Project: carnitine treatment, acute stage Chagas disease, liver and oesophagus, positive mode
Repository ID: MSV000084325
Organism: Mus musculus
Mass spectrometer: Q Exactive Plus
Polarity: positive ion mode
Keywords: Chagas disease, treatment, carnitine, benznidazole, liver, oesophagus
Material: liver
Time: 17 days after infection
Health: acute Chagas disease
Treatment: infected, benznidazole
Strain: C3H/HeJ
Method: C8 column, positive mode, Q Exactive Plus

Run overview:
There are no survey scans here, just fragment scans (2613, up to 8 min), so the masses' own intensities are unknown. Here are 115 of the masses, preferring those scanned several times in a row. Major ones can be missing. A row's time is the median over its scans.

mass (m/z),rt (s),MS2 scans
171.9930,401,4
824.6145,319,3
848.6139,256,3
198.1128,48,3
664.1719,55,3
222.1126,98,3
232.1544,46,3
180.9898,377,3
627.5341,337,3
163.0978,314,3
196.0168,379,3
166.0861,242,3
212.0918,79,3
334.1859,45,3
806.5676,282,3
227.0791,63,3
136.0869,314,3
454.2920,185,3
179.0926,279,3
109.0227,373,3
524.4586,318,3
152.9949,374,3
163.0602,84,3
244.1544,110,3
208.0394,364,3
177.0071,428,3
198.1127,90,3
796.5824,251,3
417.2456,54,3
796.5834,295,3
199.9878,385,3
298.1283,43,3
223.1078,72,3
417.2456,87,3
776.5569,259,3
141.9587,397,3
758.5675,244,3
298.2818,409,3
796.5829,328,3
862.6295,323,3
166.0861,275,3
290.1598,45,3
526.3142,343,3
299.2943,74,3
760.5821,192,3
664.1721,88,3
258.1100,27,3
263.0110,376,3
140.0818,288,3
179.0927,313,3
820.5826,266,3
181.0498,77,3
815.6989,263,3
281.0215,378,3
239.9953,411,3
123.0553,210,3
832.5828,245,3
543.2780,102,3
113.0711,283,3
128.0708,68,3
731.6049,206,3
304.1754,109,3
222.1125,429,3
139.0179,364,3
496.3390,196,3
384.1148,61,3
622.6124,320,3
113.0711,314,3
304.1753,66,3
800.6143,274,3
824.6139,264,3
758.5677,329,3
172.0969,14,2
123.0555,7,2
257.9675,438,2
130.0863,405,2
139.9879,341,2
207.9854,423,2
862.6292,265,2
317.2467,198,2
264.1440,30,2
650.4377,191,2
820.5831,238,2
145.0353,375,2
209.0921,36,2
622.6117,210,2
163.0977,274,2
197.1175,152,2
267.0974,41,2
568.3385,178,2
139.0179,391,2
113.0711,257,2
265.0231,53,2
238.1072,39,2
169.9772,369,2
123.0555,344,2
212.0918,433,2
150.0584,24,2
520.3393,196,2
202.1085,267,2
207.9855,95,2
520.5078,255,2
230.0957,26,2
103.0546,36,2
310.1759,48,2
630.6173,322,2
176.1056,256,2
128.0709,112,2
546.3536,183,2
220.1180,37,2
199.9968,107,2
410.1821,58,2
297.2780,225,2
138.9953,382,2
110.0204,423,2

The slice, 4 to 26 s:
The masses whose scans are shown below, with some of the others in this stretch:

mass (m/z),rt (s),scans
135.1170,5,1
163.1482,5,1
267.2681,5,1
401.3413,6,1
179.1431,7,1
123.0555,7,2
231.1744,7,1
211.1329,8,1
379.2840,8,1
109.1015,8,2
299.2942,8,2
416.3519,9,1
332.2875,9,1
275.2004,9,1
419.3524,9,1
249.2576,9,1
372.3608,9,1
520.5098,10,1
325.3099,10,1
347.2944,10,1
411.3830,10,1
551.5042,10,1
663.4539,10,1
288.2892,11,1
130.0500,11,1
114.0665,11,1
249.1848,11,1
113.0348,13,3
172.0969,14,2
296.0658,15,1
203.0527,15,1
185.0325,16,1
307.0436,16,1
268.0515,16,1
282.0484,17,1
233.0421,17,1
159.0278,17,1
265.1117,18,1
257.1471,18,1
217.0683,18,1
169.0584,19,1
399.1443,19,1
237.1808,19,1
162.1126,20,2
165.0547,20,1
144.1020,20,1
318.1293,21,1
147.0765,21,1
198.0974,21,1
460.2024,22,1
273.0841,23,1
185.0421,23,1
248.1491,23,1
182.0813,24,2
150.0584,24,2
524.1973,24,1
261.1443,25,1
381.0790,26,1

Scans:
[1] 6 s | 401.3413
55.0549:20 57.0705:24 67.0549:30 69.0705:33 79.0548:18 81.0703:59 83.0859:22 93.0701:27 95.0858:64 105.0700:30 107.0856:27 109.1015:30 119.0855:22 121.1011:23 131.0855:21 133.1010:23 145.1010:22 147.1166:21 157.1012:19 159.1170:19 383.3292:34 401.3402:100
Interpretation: Ion C27H45O2+, likely [M+H]+ of C27H44O2; structure open. Likely class: Steroids and steroid derivatives.
Possible structures for C27H44O2 [M+H]+ (probability):
5alpha-Cholestane-3,6-dione, CC(C)CCCC(C)C1CCC2C3CC(=O)C4CC(=O)CCC4(C)C3CCC12C 14%
CC(C)CCCC(C)C1CCC2C3CCC4(O)C(=O)C=CCC4(C)C3CCC12C 7%
CC(C)CCCC(C)C1CCC2C3C(C=O)=C4CC(O)CCC4(C)C3CCC12C 4%
alfacalcidol, C=C1C(=CC=C2CCCC3(C)C2CCC3C(C)CCCC(C)C)CC(O)CC1O 4%
CC(C)CCCC(C)C1CCC2C3CCC45OC4C(=O)CCC5(C)C3CCC12C 3%
not listed 68%

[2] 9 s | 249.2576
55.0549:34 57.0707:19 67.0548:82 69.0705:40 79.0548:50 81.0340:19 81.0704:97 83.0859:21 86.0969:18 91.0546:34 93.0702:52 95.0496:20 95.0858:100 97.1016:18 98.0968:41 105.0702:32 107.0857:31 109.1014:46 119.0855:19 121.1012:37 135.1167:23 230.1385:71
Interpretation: Small ions: 95.0858 C7H11+, 93.0702 C7H9+, 81.0704 C6H9+, 79.0548 C6H7+, 67.0548 C5H7+. No confident formula. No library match.

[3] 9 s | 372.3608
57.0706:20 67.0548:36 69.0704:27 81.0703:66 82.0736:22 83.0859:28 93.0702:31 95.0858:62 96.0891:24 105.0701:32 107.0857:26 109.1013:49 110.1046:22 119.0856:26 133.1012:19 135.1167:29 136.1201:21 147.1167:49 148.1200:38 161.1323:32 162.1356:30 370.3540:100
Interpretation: Small ions: 147.1167 C11H15+, 109.1013 C8H13+, 95.0858 C7H11+, 81.0703 C6H9+, 67.0548 C5H7+. No confident formula. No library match.

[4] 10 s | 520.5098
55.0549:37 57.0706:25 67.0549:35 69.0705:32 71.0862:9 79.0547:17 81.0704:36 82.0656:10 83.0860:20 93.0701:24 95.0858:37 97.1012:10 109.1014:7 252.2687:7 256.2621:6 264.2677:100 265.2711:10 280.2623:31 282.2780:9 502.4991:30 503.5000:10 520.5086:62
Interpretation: Fragments: 264.2677 C18H34N+, 95.0858 C7H11+, 81.0704 C6H9+, 69.0705 C5H9+, 67.0549 C5H7+, 55.0549 C4H7+. [M+H-H2O]+ of Cer 18:1;O2/16:0, C34H67NO3 (rule-based lipid annotation). Double-bond positions are not determined.

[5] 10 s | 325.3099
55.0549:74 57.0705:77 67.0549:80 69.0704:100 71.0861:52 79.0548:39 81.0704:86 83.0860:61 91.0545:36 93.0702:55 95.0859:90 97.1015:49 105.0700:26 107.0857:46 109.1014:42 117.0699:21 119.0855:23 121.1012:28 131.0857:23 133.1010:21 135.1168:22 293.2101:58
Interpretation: Fragments: 95.0859 C7H11+, 81.0704 C6H9+, 69.0704 C5H9+. The ion is C21H41O2+.

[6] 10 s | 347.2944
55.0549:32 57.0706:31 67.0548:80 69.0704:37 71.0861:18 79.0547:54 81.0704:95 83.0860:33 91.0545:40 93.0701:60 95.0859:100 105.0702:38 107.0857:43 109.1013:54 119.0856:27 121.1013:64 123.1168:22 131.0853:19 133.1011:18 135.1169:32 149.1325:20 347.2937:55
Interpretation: Probably FA 23:4, C23H38O2, as [M+H]+.

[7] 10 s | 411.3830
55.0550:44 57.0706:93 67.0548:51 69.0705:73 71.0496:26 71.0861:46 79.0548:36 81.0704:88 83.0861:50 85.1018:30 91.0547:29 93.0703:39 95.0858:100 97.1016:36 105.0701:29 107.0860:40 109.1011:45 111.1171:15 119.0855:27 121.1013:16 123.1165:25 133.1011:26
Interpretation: A weak lead: FA 26:1;O, C26H50O3, [M+H]+.

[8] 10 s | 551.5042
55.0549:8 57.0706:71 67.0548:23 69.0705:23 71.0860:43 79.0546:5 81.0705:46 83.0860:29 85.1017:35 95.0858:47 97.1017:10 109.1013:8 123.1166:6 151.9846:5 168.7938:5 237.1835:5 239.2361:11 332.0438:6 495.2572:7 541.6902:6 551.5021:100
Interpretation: Ion formula probably C35H67O4+.

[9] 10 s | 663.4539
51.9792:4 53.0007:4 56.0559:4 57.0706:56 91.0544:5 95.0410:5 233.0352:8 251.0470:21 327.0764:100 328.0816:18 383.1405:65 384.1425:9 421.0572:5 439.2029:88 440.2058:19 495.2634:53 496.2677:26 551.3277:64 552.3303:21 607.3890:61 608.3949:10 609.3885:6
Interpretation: [M+H]+ of C42H63O4P, probably Tris(2,4-di-tert-butylphenyl)phosphate, CC(C)(C)c1ccc(OP(=O)(Oc2ccc(C(C)(C)C)cc2C(C)(C)C)Oc2ccc(C(C)(C)C)cc2C(C)(C)C)c(C(C)(C)C)c1. Likely class: Organic phosphoric acids and derivatives.
Possible structures for C42H63O4P [M+H]+ (probability):
Tris(2,4-di-tert-butylphenyl)phosphate, CC(C)(C)c1ccc(OP(=O)(Oc2ccc(C(C)(C)C)cc2C(C)(C)C)Oc2ccc(C(C)(C)C)cc2C(C)(C)C)c(C(C)(C)C)c1 74%
not listed 26%

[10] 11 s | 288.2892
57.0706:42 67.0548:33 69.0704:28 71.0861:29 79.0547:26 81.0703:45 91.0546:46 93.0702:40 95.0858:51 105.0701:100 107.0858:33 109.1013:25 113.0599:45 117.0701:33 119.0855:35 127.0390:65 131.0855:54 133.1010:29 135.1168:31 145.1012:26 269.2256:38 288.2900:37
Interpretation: Assigned product ions: 107.0858 C8H11+, 95.0858 C7H11+, 93.0702 C7H9+, 81.0703 C6H9+, 67.0548 C5H7+, 57.0706 C4H9+. Ion formula probably C17H38NO2+.

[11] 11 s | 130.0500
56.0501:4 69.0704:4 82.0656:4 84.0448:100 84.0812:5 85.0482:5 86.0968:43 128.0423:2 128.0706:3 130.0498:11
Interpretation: Mass differences fit CH2O2 to 84.0448. [M+H]+ of C5H7NO3; probably Pyroglutamic acid, O=C1CCC(C(=O)O)N1 or a near isomer. Likely class: Carboxylic acids and derivatives.
Possible structures for C5H7NO3 [M+H]+ (probability):
Pyroglutamic acid, O=C1CCC(C(=O)O)N1 39%
4-hydroxy-2,3-dihydro-1H-pyrrole-2-carboxylic acid, O=C(O)C1CC(O)=CN1 3%
not listed 58%

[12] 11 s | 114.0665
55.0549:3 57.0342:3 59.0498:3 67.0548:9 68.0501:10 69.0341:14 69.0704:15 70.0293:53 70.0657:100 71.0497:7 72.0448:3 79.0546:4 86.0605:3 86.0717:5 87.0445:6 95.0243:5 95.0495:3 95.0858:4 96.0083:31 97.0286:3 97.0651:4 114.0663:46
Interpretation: Peaks explained: 86.0717 C3H8N3+, 70.0293 C3H4NO+. Ion C4H8N3O+, likely [M+H]+ of C4H7N3O; structure open.

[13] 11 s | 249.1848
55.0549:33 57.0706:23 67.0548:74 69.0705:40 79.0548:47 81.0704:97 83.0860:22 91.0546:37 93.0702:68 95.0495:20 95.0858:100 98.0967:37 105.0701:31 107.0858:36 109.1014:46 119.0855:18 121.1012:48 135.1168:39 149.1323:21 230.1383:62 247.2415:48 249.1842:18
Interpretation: Small ions: 121.1012 C9H13+, 95.0858 C7H11+, 93.0702 C7H9+, 81.0704 C6H9+, 67.0548 C5H7+. No confident formula. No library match.

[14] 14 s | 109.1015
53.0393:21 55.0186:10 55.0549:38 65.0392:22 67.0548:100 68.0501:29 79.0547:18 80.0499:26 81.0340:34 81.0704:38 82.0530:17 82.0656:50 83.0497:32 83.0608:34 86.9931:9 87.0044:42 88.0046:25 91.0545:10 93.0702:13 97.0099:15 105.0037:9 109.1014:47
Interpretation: Mass differences fit C2H4 to 81.0704, C3H6 to 67.0548, C4H8 to 53.0393. The ion is C8H13+. A better scan would help confirm this.

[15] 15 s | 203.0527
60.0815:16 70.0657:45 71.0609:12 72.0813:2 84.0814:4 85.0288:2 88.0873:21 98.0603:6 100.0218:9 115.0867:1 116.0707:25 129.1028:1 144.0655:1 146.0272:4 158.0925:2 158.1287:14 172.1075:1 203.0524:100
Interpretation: Small ions: 98.0603 C5H8NO+, 71.0609 C3H7N2+. No confident formula. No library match.

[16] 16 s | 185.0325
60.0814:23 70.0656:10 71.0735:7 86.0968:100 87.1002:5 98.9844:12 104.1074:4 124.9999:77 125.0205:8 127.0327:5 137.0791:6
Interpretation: The ion is C5H10KN2O3+. This ion alone may not settle the call.

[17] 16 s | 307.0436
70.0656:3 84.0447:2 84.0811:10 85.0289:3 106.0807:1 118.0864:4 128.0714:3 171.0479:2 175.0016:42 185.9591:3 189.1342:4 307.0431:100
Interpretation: Mass differences fit C5H8O4 to 175.0016. [M+K]+ of C10H12N4O5, probably Inosine, O=c1nc[nH]c2c1ncn2C1OC(CO)C(O)C1O. This ion alone may not settle the call.

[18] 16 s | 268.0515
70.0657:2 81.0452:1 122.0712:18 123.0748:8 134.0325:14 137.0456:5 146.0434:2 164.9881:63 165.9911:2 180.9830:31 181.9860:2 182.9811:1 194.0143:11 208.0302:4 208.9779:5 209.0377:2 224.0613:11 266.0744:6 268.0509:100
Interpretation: Mass differences fit CO2 to 224.0613. [M+K]+ of C9H15N3O2S, probably Ergothioneine, C[N+](C)(C)C(Cc1cnc([S-])[nH]1)C(=O)O. Likely class: Carboxylic acids and derivatives. This ion alone may not settle the call.

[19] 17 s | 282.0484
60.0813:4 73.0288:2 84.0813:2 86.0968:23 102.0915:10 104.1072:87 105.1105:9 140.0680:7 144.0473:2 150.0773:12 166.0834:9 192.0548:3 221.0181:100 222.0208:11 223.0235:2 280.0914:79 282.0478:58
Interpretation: No confident formula. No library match.

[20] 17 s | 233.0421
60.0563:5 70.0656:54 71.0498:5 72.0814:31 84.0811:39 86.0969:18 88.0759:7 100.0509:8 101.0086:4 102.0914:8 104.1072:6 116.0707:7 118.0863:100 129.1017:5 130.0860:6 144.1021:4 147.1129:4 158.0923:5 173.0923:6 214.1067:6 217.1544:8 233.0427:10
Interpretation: Small ions: 116.0707 C5H10NO2+, 88.0759 C4H10NO+, 84.0811 C5H10N+, 72.0814 C4H10N+, 70.0656 C4H8N+. No confident formula. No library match.

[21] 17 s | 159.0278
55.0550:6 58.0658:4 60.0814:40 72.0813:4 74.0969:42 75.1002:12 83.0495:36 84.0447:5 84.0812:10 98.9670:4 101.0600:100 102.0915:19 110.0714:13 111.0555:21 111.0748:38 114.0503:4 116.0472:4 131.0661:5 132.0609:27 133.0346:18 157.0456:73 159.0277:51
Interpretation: Small ions: 83.0495 C5H7O+, 55.0550 C4H7+. No confident formula. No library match.

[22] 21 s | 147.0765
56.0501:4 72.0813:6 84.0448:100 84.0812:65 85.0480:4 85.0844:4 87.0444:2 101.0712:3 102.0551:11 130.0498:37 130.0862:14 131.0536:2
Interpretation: Mass differences fit NH3 to 130.0498, CH3NO to 102.0551. [M+H]+ of C5H10N2O3, probably Glutamine, NC(=O)CCC(N)C(=O)O. Likely class: Carboxylic acids and derivatives.
Possible structures for C5H10N2O3 [M+H]+ (probability):
Glutamine, NC(=O)CCC(N)C(=O)O 89%
not listed 11%

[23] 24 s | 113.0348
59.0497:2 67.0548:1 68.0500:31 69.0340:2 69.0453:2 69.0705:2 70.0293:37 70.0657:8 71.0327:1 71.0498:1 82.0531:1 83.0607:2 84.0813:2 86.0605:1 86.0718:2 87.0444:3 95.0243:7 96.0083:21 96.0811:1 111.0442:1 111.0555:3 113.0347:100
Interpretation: Mass differences fit NH3 to 96.0083, H2O to 95.0243, HNCO to 70.0293. Assigned ions: 96.0083 C4H2NO2+, 95.0243 C4H3N2O+, 70.0293 C3H4NO+, 69.0453 C3H5N2+. Tentatively Uracil, O=c1cc[nH]c(=O)[nH]1 (C4H4N2O2, [M+H]+).
Possible structures for C4H4N2O2 [M+H]+ (probability):
Uracil, O=c1cc[nH]c(=O)[nH]1 55%
not listed 45%

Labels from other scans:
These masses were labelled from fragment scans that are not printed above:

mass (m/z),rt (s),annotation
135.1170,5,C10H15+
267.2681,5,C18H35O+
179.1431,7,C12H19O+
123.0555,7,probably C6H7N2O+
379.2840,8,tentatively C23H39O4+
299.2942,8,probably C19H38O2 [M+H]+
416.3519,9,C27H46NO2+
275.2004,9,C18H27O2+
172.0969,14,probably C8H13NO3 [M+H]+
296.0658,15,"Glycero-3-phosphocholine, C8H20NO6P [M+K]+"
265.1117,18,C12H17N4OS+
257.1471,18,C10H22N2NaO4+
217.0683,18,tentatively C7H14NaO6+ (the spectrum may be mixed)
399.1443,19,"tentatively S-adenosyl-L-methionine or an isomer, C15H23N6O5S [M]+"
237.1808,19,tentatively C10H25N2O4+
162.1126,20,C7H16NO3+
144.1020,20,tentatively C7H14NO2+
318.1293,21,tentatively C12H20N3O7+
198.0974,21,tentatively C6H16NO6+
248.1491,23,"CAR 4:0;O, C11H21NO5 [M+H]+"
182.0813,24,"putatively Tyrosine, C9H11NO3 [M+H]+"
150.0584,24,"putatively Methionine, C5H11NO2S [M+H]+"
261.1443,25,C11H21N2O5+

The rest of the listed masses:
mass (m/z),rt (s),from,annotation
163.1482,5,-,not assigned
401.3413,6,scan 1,probably C27H44O2 [M+H]+
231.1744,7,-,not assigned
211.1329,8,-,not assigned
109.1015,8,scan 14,probably C8H13+
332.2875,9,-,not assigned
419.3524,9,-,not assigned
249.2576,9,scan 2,not assigned
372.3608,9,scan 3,not assigned
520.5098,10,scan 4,"Cer 18:1;O2/16:0, C34H67NO3 [M+H-H2O]+"
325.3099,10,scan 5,C21H41O2+
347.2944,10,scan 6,"likely FA 23:4, C23H38O2 [M+H]+"
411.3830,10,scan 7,"tentatively FA 26:1;O, C26H50O3 [M+H]+"
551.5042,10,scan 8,tentatively C35H67O4+
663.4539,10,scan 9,"likely Tris(2,4-di-tert-butylphenyl)phosphate, C42H63O4P [M+H]+, usually a lab contaminant"
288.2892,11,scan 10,tentatively C17H38NO2+
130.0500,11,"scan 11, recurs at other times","likely Pyroglutamic acid or an isomer, C5H7NO3 [M+H]+ (perhaps background, or a peak's tail)"
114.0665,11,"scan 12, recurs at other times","probably C4H7N3O [M+H]+ (perhaps background, or a peak's tail)"
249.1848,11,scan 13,not assigned
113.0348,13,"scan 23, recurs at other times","tentatively Uracil, C4H4N2O2 [M+H]+ (perhaps background, or a peak's tail)"
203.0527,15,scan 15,not assigned
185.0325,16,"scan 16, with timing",probably [M+K]+ of the molecule that gives 147.0765 (likely Glutamine)
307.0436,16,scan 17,"likely Inosine, C10H12N4O5 [M+K]+"
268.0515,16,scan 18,"likely Ergothioneine, C9H15N3O2S [M+K]+"
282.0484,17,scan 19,not assigned
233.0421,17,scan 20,not assigned
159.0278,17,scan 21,not assigned
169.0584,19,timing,probably [M+Na]+ of the molecule that gives 147.0765 (likely Glutamine)
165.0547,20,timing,probably [M+H-NH3]+ of the molecule that gives 182.0813 (putatively Tyrosine)
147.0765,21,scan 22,"likely Glutamine, C5H10N2O3 [M+H]+"
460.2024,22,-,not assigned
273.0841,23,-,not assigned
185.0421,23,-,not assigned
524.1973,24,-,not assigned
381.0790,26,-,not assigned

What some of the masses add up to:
- At 21 s, 3 masses probably come from one molecule, likely Glutamine (C5H10N2O3): 147.0765 [M+H]+, 169.0584 [M+Na]+ and 185.0325 [M+K]+.
- At 24 s, 2 masses probably come from one molecule, putatively Tyrosine (C9H11NO3): 182.0813 [M+H]+ and 165.0547 [M+H-NH3]+.